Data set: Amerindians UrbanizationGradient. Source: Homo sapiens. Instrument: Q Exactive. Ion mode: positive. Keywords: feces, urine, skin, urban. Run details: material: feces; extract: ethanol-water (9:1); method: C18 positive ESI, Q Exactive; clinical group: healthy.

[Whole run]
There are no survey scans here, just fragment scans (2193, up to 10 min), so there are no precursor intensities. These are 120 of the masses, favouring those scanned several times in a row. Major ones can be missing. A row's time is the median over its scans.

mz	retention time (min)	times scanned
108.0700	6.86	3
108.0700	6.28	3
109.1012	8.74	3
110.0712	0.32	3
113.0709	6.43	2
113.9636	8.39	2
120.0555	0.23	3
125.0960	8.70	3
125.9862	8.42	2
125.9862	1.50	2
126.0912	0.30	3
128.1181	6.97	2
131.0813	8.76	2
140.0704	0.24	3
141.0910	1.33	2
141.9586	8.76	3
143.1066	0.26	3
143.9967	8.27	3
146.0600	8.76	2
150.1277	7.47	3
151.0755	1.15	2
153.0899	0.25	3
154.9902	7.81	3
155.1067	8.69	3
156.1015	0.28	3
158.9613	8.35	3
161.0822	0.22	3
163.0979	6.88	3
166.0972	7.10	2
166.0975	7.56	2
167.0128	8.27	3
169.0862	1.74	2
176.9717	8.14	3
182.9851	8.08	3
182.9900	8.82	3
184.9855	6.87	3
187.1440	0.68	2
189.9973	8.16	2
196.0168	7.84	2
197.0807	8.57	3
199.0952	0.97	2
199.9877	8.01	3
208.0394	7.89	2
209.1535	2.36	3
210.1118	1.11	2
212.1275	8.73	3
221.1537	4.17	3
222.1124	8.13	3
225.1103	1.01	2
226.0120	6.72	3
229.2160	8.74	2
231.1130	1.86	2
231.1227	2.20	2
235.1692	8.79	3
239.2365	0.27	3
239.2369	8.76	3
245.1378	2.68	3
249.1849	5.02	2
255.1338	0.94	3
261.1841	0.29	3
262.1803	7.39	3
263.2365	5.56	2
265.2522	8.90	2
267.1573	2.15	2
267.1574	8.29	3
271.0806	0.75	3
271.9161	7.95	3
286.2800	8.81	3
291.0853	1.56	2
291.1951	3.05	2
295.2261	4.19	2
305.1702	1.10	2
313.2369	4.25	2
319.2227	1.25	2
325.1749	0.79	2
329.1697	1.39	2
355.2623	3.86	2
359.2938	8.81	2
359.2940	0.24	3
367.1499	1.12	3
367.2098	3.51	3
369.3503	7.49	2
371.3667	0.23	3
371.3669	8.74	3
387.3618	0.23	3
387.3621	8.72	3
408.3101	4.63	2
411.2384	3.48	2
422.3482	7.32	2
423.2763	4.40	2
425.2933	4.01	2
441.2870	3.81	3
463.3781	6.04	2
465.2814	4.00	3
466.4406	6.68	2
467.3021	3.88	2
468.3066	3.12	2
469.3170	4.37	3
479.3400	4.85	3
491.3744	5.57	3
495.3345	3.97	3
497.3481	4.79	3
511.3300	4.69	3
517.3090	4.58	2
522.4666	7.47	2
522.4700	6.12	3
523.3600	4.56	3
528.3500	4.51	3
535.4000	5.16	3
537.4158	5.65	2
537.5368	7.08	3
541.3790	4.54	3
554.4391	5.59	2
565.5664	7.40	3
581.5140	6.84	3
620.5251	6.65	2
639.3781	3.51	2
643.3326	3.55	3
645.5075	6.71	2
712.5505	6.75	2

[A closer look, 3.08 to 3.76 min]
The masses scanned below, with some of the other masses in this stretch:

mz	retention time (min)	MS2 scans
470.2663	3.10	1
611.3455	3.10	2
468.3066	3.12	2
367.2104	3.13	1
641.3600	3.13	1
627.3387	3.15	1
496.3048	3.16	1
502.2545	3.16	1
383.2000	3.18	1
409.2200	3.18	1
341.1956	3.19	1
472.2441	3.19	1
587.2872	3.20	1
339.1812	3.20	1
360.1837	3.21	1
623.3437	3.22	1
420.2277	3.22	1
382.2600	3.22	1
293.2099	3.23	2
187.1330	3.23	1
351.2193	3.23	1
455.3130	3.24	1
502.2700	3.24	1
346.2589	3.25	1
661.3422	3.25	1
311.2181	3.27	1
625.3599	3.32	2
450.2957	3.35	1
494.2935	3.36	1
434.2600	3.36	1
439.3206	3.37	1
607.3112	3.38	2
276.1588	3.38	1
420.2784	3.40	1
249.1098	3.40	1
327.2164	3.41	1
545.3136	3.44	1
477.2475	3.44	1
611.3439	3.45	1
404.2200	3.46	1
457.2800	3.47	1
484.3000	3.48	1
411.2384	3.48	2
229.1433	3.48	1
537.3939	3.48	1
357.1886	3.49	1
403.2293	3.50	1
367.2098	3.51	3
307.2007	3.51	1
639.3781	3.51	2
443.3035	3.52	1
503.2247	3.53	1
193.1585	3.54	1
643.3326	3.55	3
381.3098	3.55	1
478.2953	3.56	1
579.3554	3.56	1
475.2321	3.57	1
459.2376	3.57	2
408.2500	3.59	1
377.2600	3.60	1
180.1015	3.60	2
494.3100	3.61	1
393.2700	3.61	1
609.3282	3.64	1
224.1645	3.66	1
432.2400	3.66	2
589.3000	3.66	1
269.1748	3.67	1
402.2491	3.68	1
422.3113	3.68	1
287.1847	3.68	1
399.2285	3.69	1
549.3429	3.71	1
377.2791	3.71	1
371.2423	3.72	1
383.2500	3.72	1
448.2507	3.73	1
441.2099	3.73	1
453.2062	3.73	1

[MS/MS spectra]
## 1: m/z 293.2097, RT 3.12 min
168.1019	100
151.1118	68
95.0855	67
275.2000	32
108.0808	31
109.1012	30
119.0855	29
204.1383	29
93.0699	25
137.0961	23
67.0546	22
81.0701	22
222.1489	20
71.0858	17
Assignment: The ion is C18H29O3+. Confidence 1.00. Likely class: Fatty Acyls.
Candidates, with the chance of each:
10-OPDA, CCC=CCC1C=CC(=O)C1CCCCCCCC(=O)O as [M+H]+, p=0.09
8-(3-hydroxy-5-oxo-2-pent-2-enylcyclopentyl)octanoic acid, CCC=CCC1C(O)CC(=O)C1CCCCCCCC(=O)O as [M+H-H2O]+, p=0.04
none of these, p=0.87
Fragment ions:
67.0546 C5H7+
71.0858 C5H11+
81.0701 C6H9+
93.0699 C7H9+
95.0855 C7H11+
109.1012 C8H13+
119.0855 C9H11+
137.0961 C9H13O+
151.1118 C10H15O+
275.2000 C18H27O2+ loss of H2O

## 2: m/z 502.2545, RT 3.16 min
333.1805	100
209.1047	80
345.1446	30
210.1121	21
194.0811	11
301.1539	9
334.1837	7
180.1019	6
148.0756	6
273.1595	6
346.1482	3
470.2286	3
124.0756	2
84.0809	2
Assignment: Candidate ion formulas, none certain: C26H36N3O7+ 0.17.

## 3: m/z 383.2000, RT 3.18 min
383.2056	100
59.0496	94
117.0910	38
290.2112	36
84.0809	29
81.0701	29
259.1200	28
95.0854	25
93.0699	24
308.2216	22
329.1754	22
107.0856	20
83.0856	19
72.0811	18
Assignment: Fragments with one fitting formula: 107.0856 C8H11+, 95.0854 C7H11+, 93.0699 C7H9+, 84.0809 C5H10N+, 83.0856 C6H11+, 81.0701 C6H9+, 72.0811 C4H10N+, 59.0496 C3H7O+. Commonly read as 84.0809 (lysine or pipecolate immonium), though other structures fit.

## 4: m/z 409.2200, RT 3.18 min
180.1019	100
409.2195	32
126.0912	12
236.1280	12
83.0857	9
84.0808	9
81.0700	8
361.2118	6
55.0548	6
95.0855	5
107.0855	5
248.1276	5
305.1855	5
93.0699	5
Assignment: Best ion formula, uncertain: C20H34NaO7+. This ion alone may not settle the call. Much of the strong signal is not assigned to this ion.

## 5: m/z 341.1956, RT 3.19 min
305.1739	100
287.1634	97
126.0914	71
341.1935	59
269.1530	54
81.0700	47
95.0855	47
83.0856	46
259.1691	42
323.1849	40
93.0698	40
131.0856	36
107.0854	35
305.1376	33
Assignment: Losses from the precursor: H2O to 323.1849, 2 H2O to 305.1739, 3 H2O to 287.1634. Fragments with one fitting formula: 131.0856 C10H11+, 107.0854 C8H11+, 95.0855 C7H11+, 93.0698 C7H9+, 83.0856 C6H11+, 81.0700 C6H9+.

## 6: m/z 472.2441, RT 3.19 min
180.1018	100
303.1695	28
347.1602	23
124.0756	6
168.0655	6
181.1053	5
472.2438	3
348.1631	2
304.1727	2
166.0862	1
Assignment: Likely formula C25H33N3O6 ([M+H]+, ion C25H34N3O6+). This scan alone may not settle the call. Confidence 0.70.
Fragment ions:
124.0756 C7H10NO+
168.0655 C8H10NO3+
180.1018 C10H14NO2+
303.1695 C17H23N2O3+
347.1602 C18H23N2O5+
472.2438 C25H34N3O6+ (precursor)

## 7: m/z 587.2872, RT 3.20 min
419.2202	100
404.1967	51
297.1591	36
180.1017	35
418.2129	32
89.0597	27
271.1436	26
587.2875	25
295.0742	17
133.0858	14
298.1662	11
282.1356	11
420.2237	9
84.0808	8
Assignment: Likely formula C33H38N4O6 ([M+H]+, ion C33H39N4O6+). Confidence 0.83. Likely class: Tetrapyrroles and derivatives.
Candidates for C33H38N4O6 [M+H]+, with the chance of each:
C=CC1=C(C)C(Cc2[nH]c(C=c3[nH]c(=CC4=NC(=O)C(C)C4=CC)c(C)c3CCC(=O)O)c(CCC(=O)O)c2C)NC1=O, p=0.20
none of these, p=0.80
Fragment ions:
84.0808 C5H10N+
180.1017 C10H14NO2+
271.1436 C16H19N2O2+
282.1356 C14H20NO5+
297.1591 C18H21N2O2+
298.1662 C15H24NO5+
404.1967 C24H26N3O3+
418.2129 C25H28N3O3+
587.2875 C33H39N4O6+ (precursor)

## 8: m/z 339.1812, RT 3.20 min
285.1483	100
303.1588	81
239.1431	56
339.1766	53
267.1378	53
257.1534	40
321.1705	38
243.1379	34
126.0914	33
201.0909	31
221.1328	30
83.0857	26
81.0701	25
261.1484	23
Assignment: Candidate ion formulas, none certain: C19H23N4O2+ 0.87. The first would be C19H22N4O2 as [M+H]+. Assuming C19H23N4O2+: assigned ions: 321.1705 C19H21N4O+, 303.1588 C19H19N4+, 257.1534 C17H21O2+, 243.1379 C16H19O2+, 239.1431 C17H19O+, 221.1328 C17H17+, 201.0909 C13H13O2+, 126.0914 C7H12NO+, 83.0857 C6H11+, 81.0701 C6H9+. Losses from the precursor: H2O to 321.1705, 2 H2O to 303.1588.

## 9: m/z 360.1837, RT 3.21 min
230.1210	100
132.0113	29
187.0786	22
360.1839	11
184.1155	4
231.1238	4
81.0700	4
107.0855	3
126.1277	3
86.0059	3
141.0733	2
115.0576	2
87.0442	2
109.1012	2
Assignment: Best ion formula, uncertain: C17H30NO5S+. This scan alone may not settle the call. Confidence 0.76.
Fragment ions:
132.0113 C4H6NO2S+
184.1155 C10H18NS+
187.0786 C9H15O2S+
230.1210 C11H20NO2S+
360.1839 C17H30NO5S+ (precursor)

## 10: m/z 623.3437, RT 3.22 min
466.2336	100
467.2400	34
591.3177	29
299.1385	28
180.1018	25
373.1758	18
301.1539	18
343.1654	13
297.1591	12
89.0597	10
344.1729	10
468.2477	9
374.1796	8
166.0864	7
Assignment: Likely formula C34H46N4O7 ([M+H]+, ion C34H47N4O7+). Confidence 0.80. Likely class: Tetrapyrroles and derivatives.
Fragment ions:
166.0864 C9H12NO2+
180.1018 C10H14NO2+
297.1591 C18H21N2O2+
299.1385 C17H19N2O3+
301.1539 C17H21N2O3+
343.1654 C19H23N2O4+
373.1758 C20H25N2O5+
466.2336 C26H32N3O5+
468.2477 C26H34N3O5+
591.3177 C33H43N4O6+ loss of CH4O

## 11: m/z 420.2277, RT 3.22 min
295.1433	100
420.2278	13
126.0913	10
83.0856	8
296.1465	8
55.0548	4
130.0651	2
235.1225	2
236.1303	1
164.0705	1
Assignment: Likely formula C25H29N3O3 ([M+H]+, ion C25H30N3O3+). Confidence 0.70.
Fragment ions:
55.0548 C4H7+
83.0856 C6H11+
126.0913 C7H12NO+
295.1433 C18H19N2O2+
420.2278 C25H30N3O3+ (precursor)

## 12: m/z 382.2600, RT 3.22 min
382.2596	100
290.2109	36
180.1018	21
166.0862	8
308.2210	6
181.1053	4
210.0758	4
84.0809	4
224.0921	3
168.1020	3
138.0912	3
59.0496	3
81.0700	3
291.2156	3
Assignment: Best ion formula, uncertain: C21H36NO5+. Confidence 0.70.
Candidates for C21H35NO5 [M+H]+, with the chance of each:
2,3-dihydroxypropyl 4-(11-hydroxyundecylamino)benzoate, O=C(OCC(O)CO)c1ccc(NCCCCCCCCCCCO)cc1, p=0.21
none of these, p=0.79
Fragment ions:
59.0496 C3H7O+
81.0700 C6H9+
84.0809 C5H10N+
138.0912 C8H12NO+
166.0862 C9H12NO2+
168.1020 C9H14NO2+
180.1018 C10H14NO2+
210.0758 C10H12NO4+
224.0921 C11H14NO4+
290.2109 C18H28NO2+ loss of C3H8O3
308.2210 C18H30NO3+ loss of C3H6O2
382.2596 C21H36NO5+ (precursor)

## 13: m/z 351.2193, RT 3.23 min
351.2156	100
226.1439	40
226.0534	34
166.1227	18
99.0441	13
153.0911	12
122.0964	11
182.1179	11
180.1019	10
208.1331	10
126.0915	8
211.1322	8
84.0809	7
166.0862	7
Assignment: Fragments with one fitting formula: 122.0964 C8H12N+, 84.0809 C5H10N+. Commonly read as 84.0809 (lysine or pipecolate immonium), though other structures fit.

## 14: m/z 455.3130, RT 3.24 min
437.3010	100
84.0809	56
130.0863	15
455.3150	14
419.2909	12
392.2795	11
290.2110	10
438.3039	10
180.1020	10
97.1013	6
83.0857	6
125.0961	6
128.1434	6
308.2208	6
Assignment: Likely formula C24H42N2O6 ([M+H]+, ion C24H43N2O6+). Confidence 0.72.
Fragment ions:
83.0857 C6H11+
84.0809 C5H10N+
97.1013 C7H13+
125.0961 C8H13O+
128.1434 C8H18N+
130.0863 C6H12NO2+
180.1020 C10H14NO2+
290.2110 C18H28NO2+
308.2208 C18H30NO3+
392.2795 C23H38NO4+ loss of CH5NO2
419.2909 C24H39N2O4+ loss of 2 H2O
437.3010 C24H41N2O5+ loss of H2O
455.3150 C24H43N2O6+ (precursor)

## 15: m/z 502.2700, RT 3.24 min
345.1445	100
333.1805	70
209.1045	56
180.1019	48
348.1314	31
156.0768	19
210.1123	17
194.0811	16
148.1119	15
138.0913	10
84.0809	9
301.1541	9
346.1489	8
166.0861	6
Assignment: Fragments with one fitting formula: 148.1119 C10H14N+, 84.0809 C5H10N+.

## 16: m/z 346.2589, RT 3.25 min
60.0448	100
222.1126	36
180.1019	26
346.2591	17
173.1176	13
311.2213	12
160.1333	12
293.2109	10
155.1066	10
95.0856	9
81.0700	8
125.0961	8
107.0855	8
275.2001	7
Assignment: Likely formula C18H35NO5 ([M+H]+, ion C18H36NO5+). Confidence 0.72.
Fragment ions:
60.0448 C2H6NO+
81.0700 C6H9+
95.0856 C7H11+
107.0855 C8H11+
125.0961 C8H13O+
155.1066 C9H15O2+
160.1333 C8H18NO2+
173.1176 C9H17O3+
180.1019 C10H14NO2+
275.2001 C18H27O2+
293.2109 C18H29O3+ loss of 2 H2O + NH3
311.2213 C18H31O4+ loss of H2O + NH3
346.2591 C18H36NO5+ (precursor)

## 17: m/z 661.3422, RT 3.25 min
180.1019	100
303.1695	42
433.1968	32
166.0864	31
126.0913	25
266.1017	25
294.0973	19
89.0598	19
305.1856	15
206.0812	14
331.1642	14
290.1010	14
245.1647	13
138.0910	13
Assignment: Best ion formula, uncertain: C33H49N4O10+. Confidence 0.50.
Fragment ions:
89.0598 C4H9O2+
126.0913 C7H12NO+
138.0910 C8H12NO+
166.0864 C9H12NO2+
180.1019 C10H14NO2+
206.0812 C11H12NO3+
245.1647 C15H21N2O+
266.1017 C13H16NO5+
294.0973 C14H16NO6+
303.1695 C17H23N2O3+
305.1856 C17H25N2O3+
331.1642 C18H23N2O4+
433.1968 C22H29N2O7+

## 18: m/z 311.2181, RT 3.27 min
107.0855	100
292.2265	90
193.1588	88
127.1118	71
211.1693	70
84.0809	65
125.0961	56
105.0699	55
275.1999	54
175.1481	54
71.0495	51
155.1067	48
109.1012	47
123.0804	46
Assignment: Fragments with one fitting formula: 109.1012 C8H13+, 107.0855 C8H11+, 105.0699 C8H9+, 84.0809 C5H10N+. Commonly read as 84.0809 (lysine or pipecolate immonium), though other structures fit.

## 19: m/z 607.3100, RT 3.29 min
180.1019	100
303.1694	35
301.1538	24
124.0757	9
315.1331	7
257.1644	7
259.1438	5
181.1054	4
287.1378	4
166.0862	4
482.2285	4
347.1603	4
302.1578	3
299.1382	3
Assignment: Best ion formula, uncertain: C33H43N4O7+. Confidence 0.72.
Fragment ions:
124.0757 C7H10NO+
180.1019 C10H14NO2+
257.1644 C16H21N2O+
259.1438 C15H19N2O2+
287.1378 C16H19N2O3+
301.1538 C17H21N2O3+
303.1694 C17H23N2O3+
315.1331 C17H19N2O4+

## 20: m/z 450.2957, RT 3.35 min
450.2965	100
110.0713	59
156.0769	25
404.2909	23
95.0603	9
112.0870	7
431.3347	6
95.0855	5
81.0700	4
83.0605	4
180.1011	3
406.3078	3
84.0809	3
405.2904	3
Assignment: Best ion formula, uncertain: C24H40N3O5+. Confidence 0.58.
Fragment ions:
81.0700 C6H9+
83.0605 C4H7N2+
84.0809 C5H10N+
95.0603 C5H7N2+
95.0855 C7H11+
110.0713 C5H8N3+
112.0870 C5H10N3+
156.0769 C6H10N3O2+
180.1011 C10H14NO2+
404.2909 C23H38N3O3+ loss of CH2O2
406.3078 C23H40N3O3+ loss of CO2
450.2965 C24H40N3O5+ (precursor)

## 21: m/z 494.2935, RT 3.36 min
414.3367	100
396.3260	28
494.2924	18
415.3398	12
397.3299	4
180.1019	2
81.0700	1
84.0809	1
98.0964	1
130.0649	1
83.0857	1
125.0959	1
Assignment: Likely formula C27H43NO5S ([M+H]+, ion C27H44NO5S+). Confidence 0.81.
Fragment ions:
396.3260 C27H42NO+ loss of H2O4S
414.3367 C27H44NO2+ loss of SO3
494.2924 C27H44NO5S+ (precursor)

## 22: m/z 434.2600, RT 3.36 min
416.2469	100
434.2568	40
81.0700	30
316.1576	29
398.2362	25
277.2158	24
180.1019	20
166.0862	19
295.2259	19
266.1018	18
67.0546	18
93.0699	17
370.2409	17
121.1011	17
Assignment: Likely formula C21H39NO6S ([M+H]+, ion C21H40NO6S+). Confidence 0.86.
Fragment ions:
67.0546 C5H7+
81.0700 C6H9+
93.0699 C7H9+
166.0862 C9H12NO2+
180.1019 C10H14NO2+
277.2158 C18H29O2+
295.2259 C18H31O3+
316.1576 C15H26NO4S+
370.2409 C20H36NO3S+ loss of CH2O2 + H2O
398.2362 C21H36NO4S+ loss of 2 H2O
416.2469 C21H38NO5S+ loss of H2O
434.2568 C21H40NO6S+ (precursor)

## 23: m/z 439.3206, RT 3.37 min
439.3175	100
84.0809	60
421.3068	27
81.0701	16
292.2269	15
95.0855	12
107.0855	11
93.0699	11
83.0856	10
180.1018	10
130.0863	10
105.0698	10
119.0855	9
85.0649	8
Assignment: Fragments with one fitting formula: 119.0855 C9H11+, 107.0855 C8H11+, 105.0698 C8H9+, 95.0855 C7H11+, 93.0699 C7H9+, 84.0809 C5H10N+, 83.0856 C6H11+, 81.0701 C6H9+. Commonly read as 84.0809 (lysine or pipecolate immonium), though other structures fit.

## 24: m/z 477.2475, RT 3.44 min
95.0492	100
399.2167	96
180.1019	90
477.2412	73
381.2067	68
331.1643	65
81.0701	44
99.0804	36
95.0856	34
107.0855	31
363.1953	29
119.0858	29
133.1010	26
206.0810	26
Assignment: Fragments with one fitting formula: 119.0858 C9H11+, 107.0855 C8H11+, 95.0856 C7H11+, 81.0701 C6H9+.

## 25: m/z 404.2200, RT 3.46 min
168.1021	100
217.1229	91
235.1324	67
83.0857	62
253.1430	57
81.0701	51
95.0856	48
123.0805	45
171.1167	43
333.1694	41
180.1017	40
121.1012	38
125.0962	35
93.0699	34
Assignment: Candidate ion formulas, none certain: C19H35NO6P+ 0.11. Fragments with one fitting formula: 171.1167 C13H15+, 95.0856 C7H11+, 93.0699 C7H9+, 83.0857 C6H11+, 81.0701 C6H9+.

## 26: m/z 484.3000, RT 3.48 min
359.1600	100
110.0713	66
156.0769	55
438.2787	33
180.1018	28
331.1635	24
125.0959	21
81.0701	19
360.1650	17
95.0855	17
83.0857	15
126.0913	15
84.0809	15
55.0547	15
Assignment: Fragments with one fitting formula: 95.0855 C7H11+, 84.0809 C5H10N+, 83.0857 C6H11+, 81.0701 C6H9+, 55.0547 C4H7+.

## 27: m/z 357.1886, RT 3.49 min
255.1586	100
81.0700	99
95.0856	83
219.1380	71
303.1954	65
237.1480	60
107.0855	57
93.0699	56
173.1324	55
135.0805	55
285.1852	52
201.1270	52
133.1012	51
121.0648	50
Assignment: Fragments with one fitting formula: 173.1324 C13H17+, 107.0855 C8H11+, 95.0856 C7H11+, 93.0699 C7H9+, 81.0700 C6H9+.

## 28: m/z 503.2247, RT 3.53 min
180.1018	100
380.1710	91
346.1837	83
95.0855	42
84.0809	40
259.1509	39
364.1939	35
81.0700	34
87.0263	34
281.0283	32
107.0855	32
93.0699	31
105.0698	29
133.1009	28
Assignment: Fragments with one fitting formula: 107.0855 C8H11+, 105.0698 C8H9+, 95.0855 C7H11+, 93.0699 C7H9+, 84.0809 C5H10N+, 81.0700 C6H9+. Commonly read as 84.0809 (lysine or pipecolate immonium), though other structures fit.

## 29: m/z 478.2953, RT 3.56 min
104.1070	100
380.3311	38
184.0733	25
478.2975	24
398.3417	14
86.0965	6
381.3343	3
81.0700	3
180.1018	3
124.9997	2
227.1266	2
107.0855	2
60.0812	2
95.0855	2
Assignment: Candidate ion formulas, none certain: C27H44NO4S+ 0.10. Fragments with one fitting formula: 104.1070 C5H14NO+, 86.0965 C5H12N+. Commonly read as 104.1070 (choline), though other structures fit.

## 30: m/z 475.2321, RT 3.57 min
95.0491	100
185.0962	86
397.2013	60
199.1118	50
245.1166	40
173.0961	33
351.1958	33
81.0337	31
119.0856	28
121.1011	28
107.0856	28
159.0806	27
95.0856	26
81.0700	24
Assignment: Likely formula C26H34O8 ([M+H]+, ion C26H35O8+). Confidence 0.86.
Fragment ions:
81.0337 C5H5O+
81.0700 C6H9+
95.0491 C6H7O+
95.0856 C7H11+
107.0856 C8H11+
119.0856 C9H11+
159.0806 C11H11O+
173.0961 C12H13O+
185.0962 C13H13O+
199.1118 C14H15O+
245.1166 C15H17O3+
351.1958 C23H27O3+
397.2013 C24H29O5+ loss of C2H6O3

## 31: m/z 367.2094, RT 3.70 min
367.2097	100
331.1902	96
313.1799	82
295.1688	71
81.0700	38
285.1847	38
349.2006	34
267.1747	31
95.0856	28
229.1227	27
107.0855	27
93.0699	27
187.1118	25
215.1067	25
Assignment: Best ion formula, uncertain: C20H31O6+. Confidence 0.53.
Fragment ions:
81.0700 C6H9+
93.0699 C7H9+
95.0856 C7H11+
107.0855 C8H11+
187.1118 C13H15O+
267.1747 C19H23O+
285.1847 C19H25O2+
295.1688 C20H23O2+
313.1799 C20H25O3+ loss of 3 H2O
331.1902 C20H27O4+ loss of 2 H2O
349.2006 C20H29O5+ loss of H2O
367.2097 C20H31O6+ (precursor)

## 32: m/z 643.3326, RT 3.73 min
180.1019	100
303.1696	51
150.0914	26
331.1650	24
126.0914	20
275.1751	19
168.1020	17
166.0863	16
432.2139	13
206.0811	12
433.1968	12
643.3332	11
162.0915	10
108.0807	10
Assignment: Best ion formula, uncertain: C28H47N6O11+. This spectrum alone may not be enough to confirm it. Confidence 0.66.
Fragment ions:
108.0807 C7H10N+
126.0914 C7H12NO+
150.0914 C9H12NO+
162.0915 C10H12NO+
166.0863 C9H12NO2+
168.1020 C9H14NO2+
180.1019 C10H14NO2+
206.0811 C11H12NO3+
275.1751 C16H23N2O2+
303.1696 C17H23N2O3+
432.2139 C22H30N3O6+
433.1968 C22H29N2O7+
643.3332 C28H47N6O11+ (precursor)

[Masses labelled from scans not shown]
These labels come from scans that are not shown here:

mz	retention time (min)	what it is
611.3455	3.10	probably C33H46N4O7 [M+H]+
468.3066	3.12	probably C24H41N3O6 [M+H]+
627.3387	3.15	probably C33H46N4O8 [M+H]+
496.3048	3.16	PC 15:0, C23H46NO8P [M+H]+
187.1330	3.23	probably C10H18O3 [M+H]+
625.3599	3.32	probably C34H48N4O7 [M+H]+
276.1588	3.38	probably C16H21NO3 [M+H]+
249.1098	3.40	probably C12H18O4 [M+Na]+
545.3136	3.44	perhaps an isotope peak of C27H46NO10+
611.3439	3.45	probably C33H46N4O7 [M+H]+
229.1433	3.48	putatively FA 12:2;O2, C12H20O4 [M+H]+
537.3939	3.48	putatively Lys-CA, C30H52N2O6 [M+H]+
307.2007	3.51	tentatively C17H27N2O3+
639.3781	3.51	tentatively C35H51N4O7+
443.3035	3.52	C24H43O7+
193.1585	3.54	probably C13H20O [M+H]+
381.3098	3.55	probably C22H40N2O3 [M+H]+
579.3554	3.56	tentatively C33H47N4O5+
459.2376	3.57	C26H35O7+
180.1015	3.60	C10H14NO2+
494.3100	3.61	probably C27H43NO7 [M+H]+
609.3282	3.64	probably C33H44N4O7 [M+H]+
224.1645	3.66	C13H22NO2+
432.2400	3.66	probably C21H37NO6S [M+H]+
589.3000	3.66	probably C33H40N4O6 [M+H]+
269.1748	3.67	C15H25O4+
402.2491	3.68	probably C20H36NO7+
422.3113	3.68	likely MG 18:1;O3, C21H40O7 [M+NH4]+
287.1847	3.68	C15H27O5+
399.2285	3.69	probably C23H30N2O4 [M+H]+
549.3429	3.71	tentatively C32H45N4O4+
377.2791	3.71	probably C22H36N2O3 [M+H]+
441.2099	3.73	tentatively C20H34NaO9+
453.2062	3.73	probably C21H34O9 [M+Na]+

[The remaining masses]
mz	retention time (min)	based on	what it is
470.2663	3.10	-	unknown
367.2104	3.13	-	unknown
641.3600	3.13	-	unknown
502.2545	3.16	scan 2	unknown
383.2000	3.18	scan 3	unknown
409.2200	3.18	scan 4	tentatively C20H34NaO7+ (the spectrum may be mixed)
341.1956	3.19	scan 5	unknown
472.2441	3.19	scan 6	probably C25H33N3O6 [M+H]+
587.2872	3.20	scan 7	probably C33H38N4O6 [M+H]+
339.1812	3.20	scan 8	unknown
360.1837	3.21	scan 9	tentatively C17H30NO5S+
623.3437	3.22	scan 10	probably C34H46N4O7 [M+H]+
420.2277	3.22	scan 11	probably C25H29N3O3 [M+H]+
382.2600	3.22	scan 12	tentatively C21H36NO5+
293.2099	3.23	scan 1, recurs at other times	C18H29O3+ (perhaps background, or a peak's tail)
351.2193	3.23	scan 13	unknown
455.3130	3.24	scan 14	probably C24H42N2O6 [M+H]+
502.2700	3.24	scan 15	unknown
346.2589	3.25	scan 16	probably C18H35NO5 [M+H]+
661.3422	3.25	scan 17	tentatively C33H49N4O10+
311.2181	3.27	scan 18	unknown
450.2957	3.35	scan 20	tentatively C24H40N3O5+
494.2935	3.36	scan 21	probably C27H43NO5S [M+H]+
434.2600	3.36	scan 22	probably C21H39NO6S [M+H]+
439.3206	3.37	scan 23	unknown
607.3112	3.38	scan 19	tentatively C33H43N4O7+
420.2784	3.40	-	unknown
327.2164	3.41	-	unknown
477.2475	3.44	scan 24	unknown
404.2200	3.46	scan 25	unknown
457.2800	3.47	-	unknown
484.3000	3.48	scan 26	unknown
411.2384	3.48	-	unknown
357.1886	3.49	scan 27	unknown
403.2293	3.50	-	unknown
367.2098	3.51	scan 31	tentatively C20H31O6+
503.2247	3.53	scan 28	unknown
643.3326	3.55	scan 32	tentatively C28H47N6O11+
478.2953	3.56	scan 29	unknown
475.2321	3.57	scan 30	probably C26H34O8 [M+H]+
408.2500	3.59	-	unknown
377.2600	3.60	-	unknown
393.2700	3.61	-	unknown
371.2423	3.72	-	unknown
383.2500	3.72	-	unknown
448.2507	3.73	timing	probably [M+NH4]+ of the molecule that gives 453.2062 (C21H34O9)

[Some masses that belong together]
- At 3.73 min, 2 masses probably come from one molecule, C21H34O9: 453.2062 [M+Na]+ and 448.2507 [M+NH4]+.